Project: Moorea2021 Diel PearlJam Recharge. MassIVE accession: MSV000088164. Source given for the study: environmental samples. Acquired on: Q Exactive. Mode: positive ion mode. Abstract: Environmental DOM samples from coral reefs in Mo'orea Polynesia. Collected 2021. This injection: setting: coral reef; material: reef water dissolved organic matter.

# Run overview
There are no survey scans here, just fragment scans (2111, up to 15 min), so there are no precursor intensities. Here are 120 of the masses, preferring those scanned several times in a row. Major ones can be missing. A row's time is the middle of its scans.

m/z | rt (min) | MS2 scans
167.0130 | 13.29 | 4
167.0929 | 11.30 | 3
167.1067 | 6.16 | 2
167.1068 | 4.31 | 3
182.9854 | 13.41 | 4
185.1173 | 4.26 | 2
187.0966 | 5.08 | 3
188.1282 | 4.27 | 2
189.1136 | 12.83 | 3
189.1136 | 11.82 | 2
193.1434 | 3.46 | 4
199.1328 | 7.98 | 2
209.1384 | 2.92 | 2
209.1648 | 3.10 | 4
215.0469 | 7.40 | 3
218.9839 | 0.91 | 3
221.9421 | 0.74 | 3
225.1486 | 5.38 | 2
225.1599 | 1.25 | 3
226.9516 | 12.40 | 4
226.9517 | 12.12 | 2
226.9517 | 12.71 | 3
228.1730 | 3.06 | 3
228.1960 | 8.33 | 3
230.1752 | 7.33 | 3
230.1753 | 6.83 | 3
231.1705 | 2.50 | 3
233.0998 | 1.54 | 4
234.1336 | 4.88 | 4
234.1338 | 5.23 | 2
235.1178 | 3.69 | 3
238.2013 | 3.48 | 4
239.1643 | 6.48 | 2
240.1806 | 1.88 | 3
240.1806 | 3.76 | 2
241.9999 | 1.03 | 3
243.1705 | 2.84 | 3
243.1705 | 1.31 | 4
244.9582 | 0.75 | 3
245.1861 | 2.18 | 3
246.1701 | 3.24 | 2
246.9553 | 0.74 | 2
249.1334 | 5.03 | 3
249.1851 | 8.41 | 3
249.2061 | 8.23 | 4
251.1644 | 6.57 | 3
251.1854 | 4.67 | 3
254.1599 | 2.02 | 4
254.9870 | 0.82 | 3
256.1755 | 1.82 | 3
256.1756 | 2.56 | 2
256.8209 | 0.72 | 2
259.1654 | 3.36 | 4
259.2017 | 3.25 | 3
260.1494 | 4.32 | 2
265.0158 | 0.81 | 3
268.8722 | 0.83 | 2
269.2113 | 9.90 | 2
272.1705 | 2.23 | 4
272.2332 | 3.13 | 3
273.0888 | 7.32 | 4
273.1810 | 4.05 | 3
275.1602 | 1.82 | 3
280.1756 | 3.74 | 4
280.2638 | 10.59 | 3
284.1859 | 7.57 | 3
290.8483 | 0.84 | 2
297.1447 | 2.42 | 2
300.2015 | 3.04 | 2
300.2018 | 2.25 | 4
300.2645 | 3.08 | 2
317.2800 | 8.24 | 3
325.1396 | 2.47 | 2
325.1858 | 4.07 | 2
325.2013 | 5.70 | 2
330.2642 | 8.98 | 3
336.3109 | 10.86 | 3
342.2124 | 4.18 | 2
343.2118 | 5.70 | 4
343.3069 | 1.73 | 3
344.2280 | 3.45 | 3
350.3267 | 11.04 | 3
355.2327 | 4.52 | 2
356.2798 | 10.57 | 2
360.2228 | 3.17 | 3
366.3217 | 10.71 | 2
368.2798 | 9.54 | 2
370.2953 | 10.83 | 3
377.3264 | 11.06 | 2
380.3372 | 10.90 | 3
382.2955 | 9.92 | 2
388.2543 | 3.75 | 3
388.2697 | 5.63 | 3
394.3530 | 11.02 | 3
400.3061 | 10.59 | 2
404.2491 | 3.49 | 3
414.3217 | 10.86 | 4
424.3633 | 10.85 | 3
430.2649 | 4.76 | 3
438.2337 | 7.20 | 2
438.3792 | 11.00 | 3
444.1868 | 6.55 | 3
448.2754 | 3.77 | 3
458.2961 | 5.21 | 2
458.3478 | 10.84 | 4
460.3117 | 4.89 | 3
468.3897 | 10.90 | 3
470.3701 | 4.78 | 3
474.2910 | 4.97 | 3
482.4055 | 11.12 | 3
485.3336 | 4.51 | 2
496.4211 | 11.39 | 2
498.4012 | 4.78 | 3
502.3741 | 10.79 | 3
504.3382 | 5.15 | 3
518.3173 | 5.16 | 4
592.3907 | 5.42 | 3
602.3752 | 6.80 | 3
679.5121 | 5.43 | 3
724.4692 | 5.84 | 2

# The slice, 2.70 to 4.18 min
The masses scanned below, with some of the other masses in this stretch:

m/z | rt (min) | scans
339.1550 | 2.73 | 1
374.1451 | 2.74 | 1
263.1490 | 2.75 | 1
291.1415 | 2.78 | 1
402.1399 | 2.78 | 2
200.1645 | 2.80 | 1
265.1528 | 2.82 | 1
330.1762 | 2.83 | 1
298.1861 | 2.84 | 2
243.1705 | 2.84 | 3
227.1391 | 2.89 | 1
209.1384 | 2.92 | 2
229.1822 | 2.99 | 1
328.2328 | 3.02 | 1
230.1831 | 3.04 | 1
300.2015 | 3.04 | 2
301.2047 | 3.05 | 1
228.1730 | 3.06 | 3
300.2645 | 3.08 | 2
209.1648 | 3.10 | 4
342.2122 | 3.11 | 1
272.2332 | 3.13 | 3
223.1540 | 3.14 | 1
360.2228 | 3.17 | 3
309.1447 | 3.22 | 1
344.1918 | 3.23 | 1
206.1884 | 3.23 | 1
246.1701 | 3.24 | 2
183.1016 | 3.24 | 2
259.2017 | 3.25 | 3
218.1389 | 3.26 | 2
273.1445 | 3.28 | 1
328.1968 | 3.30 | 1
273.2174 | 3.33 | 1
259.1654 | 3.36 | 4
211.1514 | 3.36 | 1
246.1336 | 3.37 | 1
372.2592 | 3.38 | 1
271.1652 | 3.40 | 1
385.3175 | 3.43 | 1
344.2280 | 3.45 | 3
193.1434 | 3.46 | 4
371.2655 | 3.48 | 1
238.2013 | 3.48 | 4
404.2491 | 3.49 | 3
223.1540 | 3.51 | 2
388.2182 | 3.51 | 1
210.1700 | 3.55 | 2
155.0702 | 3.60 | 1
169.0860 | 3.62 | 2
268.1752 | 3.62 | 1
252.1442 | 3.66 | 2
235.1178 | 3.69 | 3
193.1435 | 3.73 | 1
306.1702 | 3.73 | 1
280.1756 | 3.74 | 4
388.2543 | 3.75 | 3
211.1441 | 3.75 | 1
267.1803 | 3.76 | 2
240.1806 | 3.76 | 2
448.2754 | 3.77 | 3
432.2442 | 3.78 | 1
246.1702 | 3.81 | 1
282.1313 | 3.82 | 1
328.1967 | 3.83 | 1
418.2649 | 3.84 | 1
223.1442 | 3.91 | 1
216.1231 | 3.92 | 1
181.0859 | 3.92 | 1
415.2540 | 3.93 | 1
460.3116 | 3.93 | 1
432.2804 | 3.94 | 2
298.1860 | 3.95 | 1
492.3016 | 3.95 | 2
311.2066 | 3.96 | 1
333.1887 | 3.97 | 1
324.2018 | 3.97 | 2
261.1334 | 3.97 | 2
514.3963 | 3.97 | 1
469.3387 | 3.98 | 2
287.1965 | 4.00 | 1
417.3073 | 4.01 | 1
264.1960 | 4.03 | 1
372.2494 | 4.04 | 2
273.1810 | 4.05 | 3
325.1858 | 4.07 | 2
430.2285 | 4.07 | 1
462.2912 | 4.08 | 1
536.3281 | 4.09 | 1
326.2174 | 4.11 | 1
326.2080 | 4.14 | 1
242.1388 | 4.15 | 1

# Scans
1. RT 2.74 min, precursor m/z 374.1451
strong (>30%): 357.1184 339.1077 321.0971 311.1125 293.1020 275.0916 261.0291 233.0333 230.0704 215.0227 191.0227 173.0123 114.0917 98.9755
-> Tentative formulas, best first: C13H26N3NaO6P+ 0.12. Neutral losses: NH3 to 357.1184, H2O + NH3 to 339.1077. Low-mass fragments fit 114.0917 C6H12NO+.

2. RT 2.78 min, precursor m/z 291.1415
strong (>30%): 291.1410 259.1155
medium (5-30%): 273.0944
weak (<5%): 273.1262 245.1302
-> Likely formula C11H24O7 ([M+Na]+, ion C11H24NaO7+). This ion alone may not settle the call. (p = 0.75).
Annotated peaks:
291.1410: precursor
259.1155: C10H20NaO6+ loss of CH4O

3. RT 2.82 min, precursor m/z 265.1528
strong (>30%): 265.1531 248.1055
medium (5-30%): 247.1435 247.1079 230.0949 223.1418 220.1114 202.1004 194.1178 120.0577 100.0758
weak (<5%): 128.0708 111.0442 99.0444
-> The ion is C12H22N2NaO3+. This ion alone may not settle the call.

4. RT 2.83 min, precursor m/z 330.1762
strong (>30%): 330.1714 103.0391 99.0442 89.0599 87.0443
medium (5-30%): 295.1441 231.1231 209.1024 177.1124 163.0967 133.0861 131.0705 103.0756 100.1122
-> Likely formula C12H24O9 ([M+NH4]+, ion C12H28NO9+). (p = 0.85).
Annotated peaks:
231.1231: C11H19O5+
209.1024: C8H17O6+
177.1124: C8H17O4+
163.0967: C7H15O4+
133.0861: C6H13O3+
131.0705: C6H11O3+
103.0756: C5H11O2+
103.0391: C4H7O3+
99.0442: C5H7O2+
89.0599: C4H9O2+
87.0443: C4H7O2+

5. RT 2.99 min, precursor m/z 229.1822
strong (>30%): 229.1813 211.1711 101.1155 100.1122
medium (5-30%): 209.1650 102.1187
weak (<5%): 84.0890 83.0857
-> The ion is C12H23N2O2+. What was isolated is the M+2 isotope of that ion.

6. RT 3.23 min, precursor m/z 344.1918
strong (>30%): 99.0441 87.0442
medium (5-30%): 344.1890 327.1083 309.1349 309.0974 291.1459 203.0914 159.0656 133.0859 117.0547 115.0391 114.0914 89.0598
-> Tentative formulas, best first: C13H30NO9+ 0.49. Low-mass fragments fit 133.0859 C6H13O3+, 117.0547 C5H9O3+, 115.0391 C5H7O3+, 114.0914 C6H12NO+, 99.0441 C5H7O2+, 89.0598 C4H9O2+, 87.0442 C4H7O2+. Commonly read as 89.0598 (polyethylene glycol unit), though other structures fit.

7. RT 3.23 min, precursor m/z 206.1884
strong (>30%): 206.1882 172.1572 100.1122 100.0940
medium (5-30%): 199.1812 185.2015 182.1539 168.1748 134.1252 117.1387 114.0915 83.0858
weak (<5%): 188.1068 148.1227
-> Low-mass fragments fit 168.1748 C11H22N+, 117.1387 C6H17N2+, 100.1122 C6H14N+, 83.0858 C6H11+.

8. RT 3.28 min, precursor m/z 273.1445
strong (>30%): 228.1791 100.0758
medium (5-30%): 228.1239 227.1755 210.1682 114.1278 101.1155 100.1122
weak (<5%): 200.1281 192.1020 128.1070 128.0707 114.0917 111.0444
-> Low-mass fragments fit 114.1278 C7H16N+, 100.1122 C6H14N+, 100.0758 C5H10NO+.

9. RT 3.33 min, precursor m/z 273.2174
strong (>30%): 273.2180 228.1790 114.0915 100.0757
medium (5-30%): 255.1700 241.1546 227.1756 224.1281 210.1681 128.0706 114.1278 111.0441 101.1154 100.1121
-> Likely formula C14H28N2O3 ([M+H]+, ion C14H29N2O3+). (p = 0.79).
Possible structures for C14H28N2O3 [M+H]+ (probability):
11% 6-acetamido-N-(6-hydroxyhexyl)hexanamide, CC(=O)NCCCCCC(=O)NCCCCCCO
4% ethyl 6-(6-aminohexanoylamino)hexanoate, CCOC(=O)CCCCCNC(=O)CCCCCN
4% CC(=O)NCCCCCCNC(=O)CCCCCO (in silico)
81% not listed
Annotated peaks:
273.2180: precursor
227.1756: C12H23N2O2+ loss of C2H6O
128.0706: C6H10NO2+
114.1278: C7H16N+
114.0915: C6H12NO+
111.0441: C6H7O2+
100.1121: C6H14N+
100.0757: C5H10NO+

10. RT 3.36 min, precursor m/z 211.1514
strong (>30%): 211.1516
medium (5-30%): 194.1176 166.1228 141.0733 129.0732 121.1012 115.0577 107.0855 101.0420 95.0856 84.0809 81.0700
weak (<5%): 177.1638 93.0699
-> Neutral losses: H2S to 177.1638. Low-mass fragments fit 121.1012 C9H13+, 107.0855 C8H11+, 95.0856 C7H11+, 93.0699 C7H9+, 84.0809 C5H10N+, 81.0700 C6H9+. Commonly read as 84.0809 (lysine or pipecolate immonium), though other structures fit.

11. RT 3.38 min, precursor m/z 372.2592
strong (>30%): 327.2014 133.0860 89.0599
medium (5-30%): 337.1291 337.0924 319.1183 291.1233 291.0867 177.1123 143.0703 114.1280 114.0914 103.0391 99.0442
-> The ion is C16H38NO8+. (p = 0.96). Class: Organooxygen compounds.
Annotated peaks:
327.2014: C14H31O8+ loss of C2H7N
177.1123: C8H17O4+
143.0703: C7H11O3+
133.0860: C6H13O3+
103.0391: C4H7O3+
99.0442: C5H7O2+
89.0599: C4H9O2+

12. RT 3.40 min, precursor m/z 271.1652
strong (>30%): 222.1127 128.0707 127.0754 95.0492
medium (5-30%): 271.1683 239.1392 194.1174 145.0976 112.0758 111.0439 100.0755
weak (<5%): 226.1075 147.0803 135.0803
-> Tentative composition C13H23N2O4+. (p = 0.54).
Annotated peaks:
271.1683: precursor
239.1392: C12H19N2O3+ loss of CH4O
226.1075: C11H16NO4+ loss of C2H7N
222.1127: C12H16NO3+
194.1174: C11H16NO2+ loss of C2H7NO2
147.0803: C10H11O+
145.0976: C6H13N2O2+
135.0803: C9H11O+
128.0707: C6H10NO2+
127.0754: C7H11O2+
112.0758: C6H10NO+
111.0439: C6H7O2+
100.0755: C5H10NO+
95.0492: C6H7O+

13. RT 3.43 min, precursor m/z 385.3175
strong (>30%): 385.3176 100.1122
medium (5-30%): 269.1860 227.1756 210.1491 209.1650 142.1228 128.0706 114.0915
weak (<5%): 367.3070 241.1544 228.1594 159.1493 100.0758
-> Likely formula C20H40N4O3 ([M+H]+, ion C20H41N4O3+). (p = 0.97). Class: Carboxylic acids and derivatives.
Possible structures for C20H40N4O3 [M+H]+ (probability):
19% CC(=O)NCCCCCCNC(=O)CCCCC(=O)NCCCCCCN (in silico)
81% not listed
Annotated peaks:
385.3176: precursor
367.3070: C20H39N4O2+ loss of H2O
269.1860: C14H25N2O3+
241.1544: C12H21N2O3+
228.1594: C12H22NO3+
227.1756: C12H23N2O2+
210.1491: C12H20NO2+
209.1650: C12H21N2O+
159.1493: C8H19N2O+
142.1228: C8H16NO+
128.0706: C6H10NO2+
114.0915: C6H12NO+
100.1122: C6H14N+
100.0758: C5H10NO+

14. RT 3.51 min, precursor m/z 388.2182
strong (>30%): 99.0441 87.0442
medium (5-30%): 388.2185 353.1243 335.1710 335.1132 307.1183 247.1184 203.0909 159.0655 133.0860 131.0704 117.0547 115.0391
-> Tentative formulas, best first: C15H34NO10+ 0.24. Low-mass fragments fit 159.0655 C7H11O4+, 133.0860 C6H13O3+, 131.0704 C6H11O3+, 117.0547 C5H9O3+, 115.0391 C5H7O3+, 99.0441 C5H7O2+, 87.0442 C4H7O2+.

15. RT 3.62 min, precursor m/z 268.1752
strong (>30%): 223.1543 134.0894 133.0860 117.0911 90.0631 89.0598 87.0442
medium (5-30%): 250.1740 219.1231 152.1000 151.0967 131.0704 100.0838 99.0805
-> Likely formula C11H22O6 ([M+NH4]+, ion C11H26NO6+). (p = 0.90).
Annotated peaks:
223.1543: C10H23O5+ loss of CH3NO
219.1231: C10H19O5+
151.0967: C6H15O4+
133.0860: C6H13O3+
131.0704: C6H11O3+
117.0911: C6H13O2+
99.0805: C6H11O+
89.0598: C4H9O2+
87.0442: C4H7O2+

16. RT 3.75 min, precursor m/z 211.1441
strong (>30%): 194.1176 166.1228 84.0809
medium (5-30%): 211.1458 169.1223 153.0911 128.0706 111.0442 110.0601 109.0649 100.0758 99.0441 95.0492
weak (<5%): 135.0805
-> Likely formula C11H18N2O2 ([M+H]+, ion C11H19N2O2+). (p = 0.72).
Annotated peaks:
211.1458: precursor
194.1176: C11H16NO2+ loss of NH3
169.1223: C10H17O2+ loss of CH2N2
166.1228: C10H16NO+ loss of CH3NO
153.0911: C9H13O2+ loss of C2H6N2
128.0706: C6H10NO2+ loss of C5H9N
111.0442: C6H7O2+
110.0601: C6H8NO+
109.0649: C7H9O+
100.0758: C5H10NO+
99.0441: C5H7O2+
95.0492: C6H7O+
84.0809: C5H10N+

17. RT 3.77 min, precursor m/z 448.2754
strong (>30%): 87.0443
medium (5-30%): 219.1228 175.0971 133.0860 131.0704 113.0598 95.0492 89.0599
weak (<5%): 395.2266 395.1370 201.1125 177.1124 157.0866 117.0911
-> Tentative composition C18H42NO11+. (p = 0.66).
Annotated peaks:
395.2266: C18H35O9+ loss of 2 H2O + NH3
219.1228: C10H19O5+
175.0971: C8H15O4+
157.0866: C8H13O3+
133.0860: C6H13O3+
131.0704: C6H11O3+
113.0598: C6H9O2+
95.0492: C6H7O+
89.0599: C4H9O2+
87.0443: C4H7O2+

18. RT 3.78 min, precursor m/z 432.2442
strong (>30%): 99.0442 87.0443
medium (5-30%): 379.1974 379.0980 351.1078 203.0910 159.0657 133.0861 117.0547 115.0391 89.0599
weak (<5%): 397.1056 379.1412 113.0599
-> Tentative formulas, best first: C17H38NO11+ 0.74. If C17H38NO11+: peaks explained: 379.1974 C17H31O9+, 203.0910 C9H15O5+, 159.0657 C7H11O4+, 133.0861 C6H13O3+, 117.0547 C5H9O3+, 115.0391 C5H7O3+, 113.0599 C6H9O2+, 99.0442 C5H7O2+, 89.0599 C4H9O2+, 87.0443 C4H7O2+.

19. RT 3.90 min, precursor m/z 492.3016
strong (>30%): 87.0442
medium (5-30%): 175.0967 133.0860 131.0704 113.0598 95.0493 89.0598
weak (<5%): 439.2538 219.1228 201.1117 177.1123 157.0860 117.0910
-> Tentatively OCCOCCOCCOCCOCCOOCCOCCOCCOCCOCCO or a related isomer (C20H42O12, [M+NH4]+). (p = 0.52). Class: Organooxygen compounds.
Possible structures for C20H42O12 [M+NH4]+ (probability):
20% OCCOCCOCCOCCOCCOOCCOCCOCCOCCOCCO
80% not listed
Annotated peaks:
175.0967: C8H15O4+
157.0860: C8H13O3+
133.0860: C6H13O3+
131.0704: C6H11O3+
113.0598: C6H9O2+
95.0493: C6H7O+
89.0598: C4H9O2+
87.0442: C4H7O2+

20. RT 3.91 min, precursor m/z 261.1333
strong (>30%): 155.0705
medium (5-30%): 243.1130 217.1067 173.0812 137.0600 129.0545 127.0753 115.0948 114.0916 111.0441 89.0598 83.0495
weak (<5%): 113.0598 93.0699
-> The ion is C12H21O6+. (p = 0.94).
Possible structures (probability):
15% 1,4,7,10-tetraoxacyclohexadecane-11,16-dione, O=C1CCCCC(=O)OCCOCCOCCO1 as [M+H]+
4% O=C(CCCCC(=O)OCCOCCO)OCCO as [M+H-H2O]+
3% 1,4,7,10,13,16-hexaoxacyclooctadeca-11,17-diene, C1=COCCOCCOCCOC=COCCO1 as [M+H]+
78% not listed
Annotated peaks:
217.1067: C10H17O5+ loss of C2H4O
173.0812: C8H13O4+ loss of C4H8O2
155.0705: C8H11O3+
137.0600: C8H9O2+
129.0545: C6H9O3+
127.0753: C7H11O2+
113.0598: C6H9O2+
111.0441: C6H7O2+
93.0699: C7H9+
89.0598: C4H9O2+
83.0495: C5H7O+

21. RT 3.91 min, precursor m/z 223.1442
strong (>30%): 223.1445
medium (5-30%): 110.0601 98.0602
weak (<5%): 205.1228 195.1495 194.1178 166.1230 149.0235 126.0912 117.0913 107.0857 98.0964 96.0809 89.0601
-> Tentative composition C12H19N2O2+. (p = 0.81).
Annotated peaks:
223.1445: precursor
195.1495: C11H19N2O+ loss of CO
194.1178: C11H16NO2+ loss of CH3N
166.1230: C10H16NO+ loss of C2H3NO
126.0912: C7H12NO+ loss of C5H7NO
117.0913: C6H13O2+
110.0601: C6H8NO+
107.0857: C8H11+
98.0964: C6H12N+
98.0602: C5H8NO+
96.0809: C6H10N+

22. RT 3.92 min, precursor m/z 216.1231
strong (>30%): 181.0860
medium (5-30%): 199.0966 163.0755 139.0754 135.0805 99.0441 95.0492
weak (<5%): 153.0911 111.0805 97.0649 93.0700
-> The ion is C10H18NO4+. (p = 1.00).
Annotated peaks:
199.0966: C10H15O4+ loss of NH3
181.0860: C10H13O3+ loss of H2O + NH3
163.0755: C10H11O2+ loss of 2 H2O + NH3
153.0911: C9H13O2+ loss of CH5NO2
139.0754: C8H11O2+ loss of C2H7NO2
135.0805: C9H11O+
99.0441: C5H7O2+
95.0492: C6H7O+

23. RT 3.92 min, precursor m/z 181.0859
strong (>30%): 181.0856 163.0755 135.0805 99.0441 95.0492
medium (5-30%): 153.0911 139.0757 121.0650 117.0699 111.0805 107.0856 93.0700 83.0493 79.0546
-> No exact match. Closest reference: 3,4-dihydroxyphenylglycol, OCC(O)c1ccc(O)c(O)c1 ([M+H-H2O]+ 153.0546), shifted by +28.0313 (+C2H4). That gives C10H13O3+. The formula is firmer than the structure.
Annotated peaks:
181.0856: precursor
163.0755: C10H11O2+ loss of H2O
153.0911: C9H13O2+ loss of CO
139.0757: C8H11O2+ loss of C2H2O
135.0805: C9H11O+ loss of CH2O2
121.0650: C8H9O+ loss of C2H4O2
111.0805: C7H11O+ loss of C3H2O2
107.0856: C8H11+ loss of C2H2O3
95.0492: C6H7O+ loss of C4H6O2
93.0700: C7H9+ loss of C3H4O3
83.0493: C5H7O+ loss of C5H6O2
79.0546: C6H7+

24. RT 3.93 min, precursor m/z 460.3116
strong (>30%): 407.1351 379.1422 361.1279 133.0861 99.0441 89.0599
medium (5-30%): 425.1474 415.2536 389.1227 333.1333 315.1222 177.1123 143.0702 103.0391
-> Likely formula C20H42O10 ([M+NH4]+, ion C20H46NO10+). (p = 0.89). Class: Organooxygen compounds. This scan alone may not settle the call.
Annotated peaks:
415.2536: C18H39O10+ loss of C2H7N
177.1123: C8H17O4+
143.0702: C7H11O3+
133.0861: C6H13O3+
103.0391: C4H7O3+
99.0441: C5H7O2+
89.0599: C4H9O2+

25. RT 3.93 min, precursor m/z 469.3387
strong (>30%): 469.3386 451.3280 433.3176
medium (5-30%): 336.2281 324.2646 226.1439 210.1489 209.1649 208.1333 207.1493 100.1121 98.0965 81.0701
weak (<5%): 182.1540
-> The ion is C24H45N4O5+. (p = 1.00). Class: Lactams.
Annotated peaks:
469.3386: precursor
451.3280: C24H43N4O4+ loss of H2O
433.3176: C24H41N4O3+ loss of 2 H2O
336.2281: C18H30N3O3+
324.2646: C18H34N3O2+
226.1439: C12H20NO3+
210.1489: C12H20NO2+
209.1649: C12H21N2O+
208.1333: C12H18NO2+
207.1493: C12H19N2O+
182.1540: C11H20NO+
100.1121: C6H14N+
98.0965: C6H12N+
81.0701: C6H9+

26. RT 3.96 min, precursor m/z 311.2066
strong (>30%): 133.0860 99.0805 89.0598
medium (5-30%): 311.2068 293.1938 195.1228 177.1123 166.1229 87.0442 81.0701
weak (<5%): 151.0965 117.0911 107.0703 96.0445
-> Likely formula C14H30O7 ([M+H]+, ion C14H31O7+). (p = 0.99). Class: Organooxygen compounds.
Possible structures for C14H30O7 [M+H]+ (probability):
49% CCC(CO)(CO)COCCOCCOCCOCCO
51% not listed
Annotated peaks:
311.2068: precursor
195.1228: C8H19O5+
177.1123: C8H17O4+
133.0860: C6H13O3+
107.0703: C4H11O3+
99.0805: C6H11O+
89.0598: C4H9O2+
87.0442: C4H7O2+
81.0701: C6H9+

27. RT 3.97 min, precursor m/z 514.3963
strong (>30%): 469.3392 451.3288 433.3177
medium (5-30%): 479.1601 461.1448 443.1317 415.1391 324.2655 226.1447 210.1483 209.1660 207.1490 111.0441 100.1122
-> Neutral losses: C2H7N to 469.3392. Low-mass fragments fit 111.0441 C6H7O2+, 100.1122 C6H14N+.

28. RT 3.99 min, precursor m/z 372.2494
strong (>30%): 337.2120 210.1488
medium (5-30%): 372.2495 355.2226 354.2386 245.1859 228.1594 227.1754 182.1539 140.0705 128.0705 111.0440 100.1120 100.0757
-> Likely formula C18H33N3O5 ([M+H]+, ion C18H34N3O5+). (p = 0.76). Class: Fatty Acyls.
Annotated peaks:
372.2495: precursor
355.2226: C18H31N2O5+ loss of NH3
354.2386: C18H32N3O4+ loss of H2O
337.2120: C18H29N2O4+ loss of H2O + NH3
245.1859: C12H25N2O3+
228.1594: C12H22NO3+
227.1754: C12H23N2O2+
210.1488: C12H20NO2+
182.1539: C11H20NO+
140.0705: C7H10NO2+
128.0705: C6H10NO2+
111.0440: C6H7O2+
100.1120: C6H14N+
100.0757: C5H10NO+

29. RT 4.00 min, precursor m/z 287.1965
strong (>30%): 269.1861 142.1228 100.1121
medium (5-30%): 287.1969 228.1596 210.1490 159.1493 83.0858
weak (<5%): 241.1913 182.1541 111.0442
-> Likely formula C14H26N2O4 ([M+H]+, ion C14H27N2O4+). (p = 0.96). Class: Fatty Acyls.
Possible structures for C14H26N2O4 [M+H]+ (probability):
17% CC(=O)NCCCCCCNC(=O)CCCCC(=O)O (in silico)
83% not listed
Annotated peaks:
287.1969: precursor
269.1861: C14H25N2O3+ loss of H2O
228.1596: C12H22NO3+ loss of C2H5NO
210.1490: C12H20NO2+ loss of C2H7NO2
182.1541: C11H20NO+
159.1493: C8H19N2O+
142.1228: C8H16NO+
100.1121: C6H14N+
83.0858: C6H11+

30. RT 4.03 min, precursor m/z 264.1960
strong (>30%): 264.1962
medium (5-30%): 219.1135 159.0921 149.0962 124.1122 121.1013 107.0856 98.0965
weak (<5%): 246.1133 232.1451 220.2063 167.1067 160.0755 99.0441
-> The ion is C16H26NO2+. (p = 1.00).
Annotated peaks:
264.1962: precursor
232.1451: C15H20O2+•
220.2063: C15H26N+ loss of CO2
167.1067: C10H15O2+ loss of C6H11N
149.0962: C10H13O+
124.1122: C8H14N+
121.1013: C9H13+
107.0856: C8H11+
99.0441: C5H7O2+
98.0965: C6H12N+

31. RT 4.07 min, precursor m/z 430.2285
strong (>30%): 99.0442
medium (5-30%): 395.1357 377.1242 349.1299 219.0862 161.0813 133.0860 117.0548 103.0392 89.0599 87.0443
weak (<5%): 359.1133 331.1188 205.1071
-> Likely formula C17H32O11 ([M+NH4]+, ion C17H36NO11+). (p = 0.84).
Annotated peaks:
219.0862: C9H15O6+
205.1071: C9H17O5+
161.0813: C7H13O4+
133.0860: C6H13O3+
117.0548: C5H9O3+
103.0392: C4H7O3+
99.0442: C5H7O2+
89.0599: C4H9O2+
87.0443: C4H7O2+

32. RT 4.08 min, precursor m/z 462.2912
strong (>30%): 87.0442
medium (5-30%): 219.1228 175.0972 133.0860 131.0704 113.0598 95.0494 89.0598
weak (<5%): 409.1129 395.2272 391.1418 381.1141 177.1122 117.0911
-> Likely formula C19H40O11 ([M+NH4]+, ion C19H44NO11+). (p = 0.73). Class: Organooxygen compounds.
Possible structures for C19H40O11 [M+NH4]+ (probability):
18% COC(O)COCCOCCOCCOCCOCCOCCOCCOCCO
5% OCCOCCOCCOCCOCCOCCOCCOCCOCCOCO
77% not listed
Annotated peaks:
395.2272: C18H35O9+
219.1228: C10H19O5+
175.0972: C8H15O4+
133.0860: C6H13O3+
131.0704: C6H11O3+
113.0598: C6H9O2+
95.0494: C6H7O+
89.0598: C4H9O2+
87.0442: C4H7O2+

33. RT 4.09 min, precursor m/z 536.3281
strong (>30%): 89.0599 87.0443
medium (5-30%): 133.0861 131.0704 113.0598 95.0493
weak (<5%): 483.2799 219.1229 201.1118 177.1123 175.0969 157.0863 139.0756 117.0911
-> Likely formula C22H46O13 ([M+NH4]+, ion C22H50NO13+). (p = 0.84). Class: Organooxygen compounds.
Annotated peaks:
175.0969: C8H15O4+
157.0863: C8H13O3+
133.0861: C6H13O3+
131.0704: C6H11O3+
113.0598: C6H9O2+
95.0493: C6H7O+
89.0599: C4H9O2+
87.0443: C4H7O2+

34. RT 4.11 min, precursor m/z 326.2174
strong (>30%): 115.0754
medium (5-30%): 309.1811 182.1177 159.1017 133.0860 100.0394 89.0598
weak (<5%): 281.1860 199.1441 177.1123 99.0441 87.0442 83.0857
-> Likely formula C14H28O7 ([M+NH4]+, ion C14H32NO7+). (p = 0.96).
Annotated peaks:
159.1017: C8H15O3+
133.0860: C6H13O3+
115.0754: C6H11O2+
99.0441: C5H7O2+
89.0598: C4H9O2+

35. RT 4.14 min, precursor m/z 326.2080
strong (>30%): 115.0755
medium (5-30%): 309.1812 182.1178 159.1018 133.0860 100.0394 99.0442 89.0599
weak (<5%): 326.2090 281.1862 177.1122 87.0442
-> Tentative composition C16H28N3O4+. (p = 0.68).
Annotated peaks:
326.2090: precursor
309.1812: C16H25N2O4+ loss of NH3
182.1178: C10H16NO2+
159.1018: C8H15O3+
115.0755: C6H11O2+
100.0394: C4H6NO2+
99.0442: C5H7O2+

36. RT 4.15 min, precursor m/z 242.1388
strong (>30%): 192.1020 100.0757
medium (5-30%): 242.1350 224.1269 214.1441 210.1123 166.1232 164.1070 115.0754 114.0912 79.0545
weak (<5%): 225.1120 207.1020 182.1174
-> The ion is C12H20NO4+. (p = 1.00).
Annotated peaks:
214.1441: C11H20NO3+ loss of CO
210.1123: C11H16NO3+ loss of CH4O
207.1020: C12H15O3+ loss of H2O + NH3
192.1020: C11H14NO2+
166.1232: C10H16NO+ loss of C2H4O3
164.1070: C10H14NO+ loss of C2H6O3
115.0754: C6H11O2+
114.0912: C6H12NO+
100.0757: C5H10NO+
79.0545: C6H7+

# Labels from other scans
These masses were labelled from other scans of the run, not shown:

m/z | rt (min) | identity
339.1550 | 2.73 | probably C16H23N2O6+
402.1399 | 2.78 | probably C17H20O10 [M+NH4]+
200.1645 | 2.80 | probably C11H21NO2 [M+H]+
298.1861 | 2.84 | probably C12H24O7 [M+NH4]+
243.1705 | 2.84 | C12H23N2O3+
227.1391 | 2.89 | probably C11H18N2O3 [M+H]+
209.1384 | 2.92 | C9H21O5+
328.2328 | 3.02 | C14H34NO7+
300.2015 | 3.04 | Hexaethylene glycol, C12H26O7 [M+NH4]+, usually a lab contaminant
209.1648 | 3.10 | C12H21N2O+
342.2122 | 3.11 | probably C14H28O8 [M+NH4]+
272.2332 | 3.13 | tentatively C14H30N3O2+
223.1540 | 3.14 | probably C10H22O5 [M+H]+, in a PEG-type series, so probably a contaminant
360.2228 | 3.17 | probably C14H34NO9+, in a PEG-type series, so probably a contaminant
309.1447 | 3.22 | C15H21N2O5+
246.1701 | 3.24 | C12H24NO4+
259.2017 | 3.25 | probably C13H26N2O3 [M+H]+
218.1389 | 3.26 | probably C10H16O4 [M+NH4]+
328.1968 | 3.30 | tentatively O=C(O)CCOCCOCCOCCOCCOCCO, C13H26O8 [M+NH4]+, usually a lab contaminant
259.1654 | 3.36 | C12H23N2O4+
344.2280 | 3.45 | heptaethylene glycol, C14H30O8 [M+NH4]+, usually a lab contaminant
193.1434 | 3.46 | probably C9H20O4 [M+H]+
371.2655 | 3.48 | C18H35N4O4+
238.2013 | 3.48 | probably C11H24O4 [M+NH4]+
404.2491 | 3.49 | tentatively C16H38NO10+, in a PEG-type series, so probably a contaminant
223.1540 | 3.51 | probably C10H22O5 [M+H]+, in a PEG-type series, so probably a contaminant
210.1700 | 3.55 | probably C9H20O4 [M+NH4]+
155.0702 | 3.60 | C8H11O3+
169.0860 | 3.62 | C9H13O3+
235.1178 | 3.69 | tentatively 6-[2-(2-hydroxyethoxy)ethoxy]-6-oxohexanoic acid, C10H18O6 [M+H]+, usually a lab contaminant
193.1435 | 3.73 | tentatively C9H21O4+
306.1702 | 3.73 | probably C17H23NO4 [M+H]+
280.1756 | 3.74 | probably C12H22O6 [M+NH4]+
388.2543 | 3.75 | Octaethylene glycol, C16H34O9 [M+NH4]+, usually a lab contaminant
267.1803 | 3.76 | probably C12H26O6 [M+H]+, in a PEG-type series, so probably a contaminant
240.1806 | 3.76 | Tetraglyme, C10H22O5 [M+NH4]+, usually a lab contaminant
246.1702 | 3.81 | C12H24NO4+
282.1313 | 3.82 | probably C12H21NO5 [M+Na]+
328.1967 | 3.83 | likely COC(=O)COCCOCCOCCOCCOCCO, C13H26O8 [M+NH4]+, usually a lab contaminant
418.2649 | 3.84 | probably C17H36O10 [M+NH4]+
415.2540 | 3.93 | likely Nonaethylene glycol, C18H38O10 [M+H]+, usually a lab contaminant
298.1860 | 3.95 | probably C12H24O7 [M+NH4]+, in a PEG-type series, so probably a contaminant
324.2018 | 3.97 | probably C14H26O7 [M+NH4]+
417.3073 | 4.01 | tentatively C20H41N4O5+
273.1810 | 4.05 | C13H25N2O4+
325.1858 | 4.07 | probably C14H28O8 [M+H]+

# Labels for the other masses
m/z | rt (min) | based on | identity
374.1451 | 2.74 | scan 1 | unknown
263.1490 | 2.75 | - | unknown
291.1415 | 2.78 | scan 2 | probably C11H24O7 [M+Na]+
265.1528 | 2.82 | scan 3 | probably C12H22N2NaO3+
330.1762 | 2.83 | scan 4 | probably C12H24O9 [M+NH4]+
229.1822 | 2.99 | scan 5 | perhaps an isotope peak of C12H23N2O2+
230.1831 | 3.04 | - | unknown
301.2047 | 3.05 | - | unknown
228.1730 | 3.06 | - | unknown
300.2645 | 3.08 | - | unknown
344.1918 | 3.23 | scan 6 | unknown
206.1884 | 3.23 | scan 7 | unknown
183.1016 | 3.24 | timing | probably [M+H-H2O]+ of the molecule that gives 218.1389 (C10H16O4)
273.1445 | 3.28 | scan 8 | unknown
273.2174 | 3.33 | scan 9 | probably C14H28N2O3 [M+H]+
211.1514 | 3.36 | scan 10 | unknown
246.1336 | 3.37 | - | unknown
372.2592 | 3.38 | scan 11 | C16H38NO8+
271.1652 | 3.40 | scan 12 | tentatively C13H23N2O4+
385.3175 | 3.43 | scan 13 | probably C20H40N4O3 [M+H]+
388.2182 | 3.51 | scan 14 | unknown
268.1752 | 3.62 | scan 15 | probably C11H22O6 [M+NH4]+
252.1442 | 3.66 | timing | probably [M+NH4]+ of the molecule that gives 235.1178 (C10H18O6), usually a lab contaminant
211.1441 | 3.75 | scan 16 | probably C11H18N2O2 [M+H]+
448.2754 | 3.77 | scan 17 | tentatively C18H42NO11+, in a PEG-type series, so probably a contaminant
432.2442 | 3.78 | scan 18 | unknown
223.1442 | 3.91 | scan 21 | tentatively C12H19N2O2+
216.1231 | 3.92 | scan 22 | C10H18NO4+
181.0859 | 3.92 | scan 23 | C10H13O3+
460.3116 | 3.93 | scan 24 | probably C20H42O10 [M+NH4]+
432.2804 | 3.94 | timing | probably [M+NH4]+ of the molecule that gives 415.2540 (likely Nonaethylene glycol), usually a lab contaminant
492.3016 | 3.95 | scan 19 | tentatively OCCOCCOCCOCCOCCOOCCOCCOCCOCCOCCO or an isomer, C20H42O12 [M+NH4]+, usually a lab contaminant
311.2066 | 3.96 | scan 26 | probably C14H30O7 [M+H]+, in a PEG-type series, so probably a contaminant
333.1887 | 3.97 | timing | probably [M+Na]+ of the molecule that gives 311.2066 (C14H30O7), in a PEG-type series, so probably a contaminant
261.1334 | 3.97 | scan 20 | C12H21O6+
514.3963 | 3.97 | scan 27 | unknown
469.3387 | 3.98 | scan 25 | C24H45N4O5+
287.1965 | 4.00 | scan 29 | probably C14H26N2O4 [M+H]+
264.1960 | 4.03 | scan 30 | C16H26NO2+
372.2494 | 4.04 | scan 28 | probably C18H33N3O5 [M+H]+
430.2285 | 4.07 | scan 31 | probably C17H32O11 [M+NH4]+
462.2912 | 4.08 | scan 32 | probably C19H40O11 [M+NH4]+
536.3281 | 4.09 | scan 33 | probably C22H46O13 [M+NH4]+, in a PEG-type series, so probably a contaminant
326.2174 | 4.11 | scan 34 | probably C14H28O7 [M+NH4]+, in a PEG-type series, so probably a contaminant
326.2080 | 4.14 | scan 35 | tentatively C16H28N3O4+
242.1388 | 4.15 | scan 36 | C12H20NO4+

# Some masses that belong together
- At 3.26 min, 2 masses probably come from one molecule, C10H16O4: 218.1389 [M+NH4]+ and 183.1016 [M+H-H2O]+.
- At 3.69 min, 2 masses probably come from one molecule, tentatively 6-[2-(2-hydroxyethoxy)ethoxy]-6-oxohexanoic acid (C10H18O6), usually a lab contaminant: 235.1178 [M+H]+ and 252.1442 [M+NH4]+.
- At 3.93 min, 2 masses probably come from one molecule, likely Nonaethylene glycol (C18H38O10), usually a lab contaminant: 415.2540 [M+H]+ and 432.2804 [M+NH4]+.
- At 3.96 min, 2 masses probably come from one molecule, C14H30O7, in a PEG-type series, so probably a contaminant: 311.2066 [M+H]+ and 333.1887 [M+Na]+.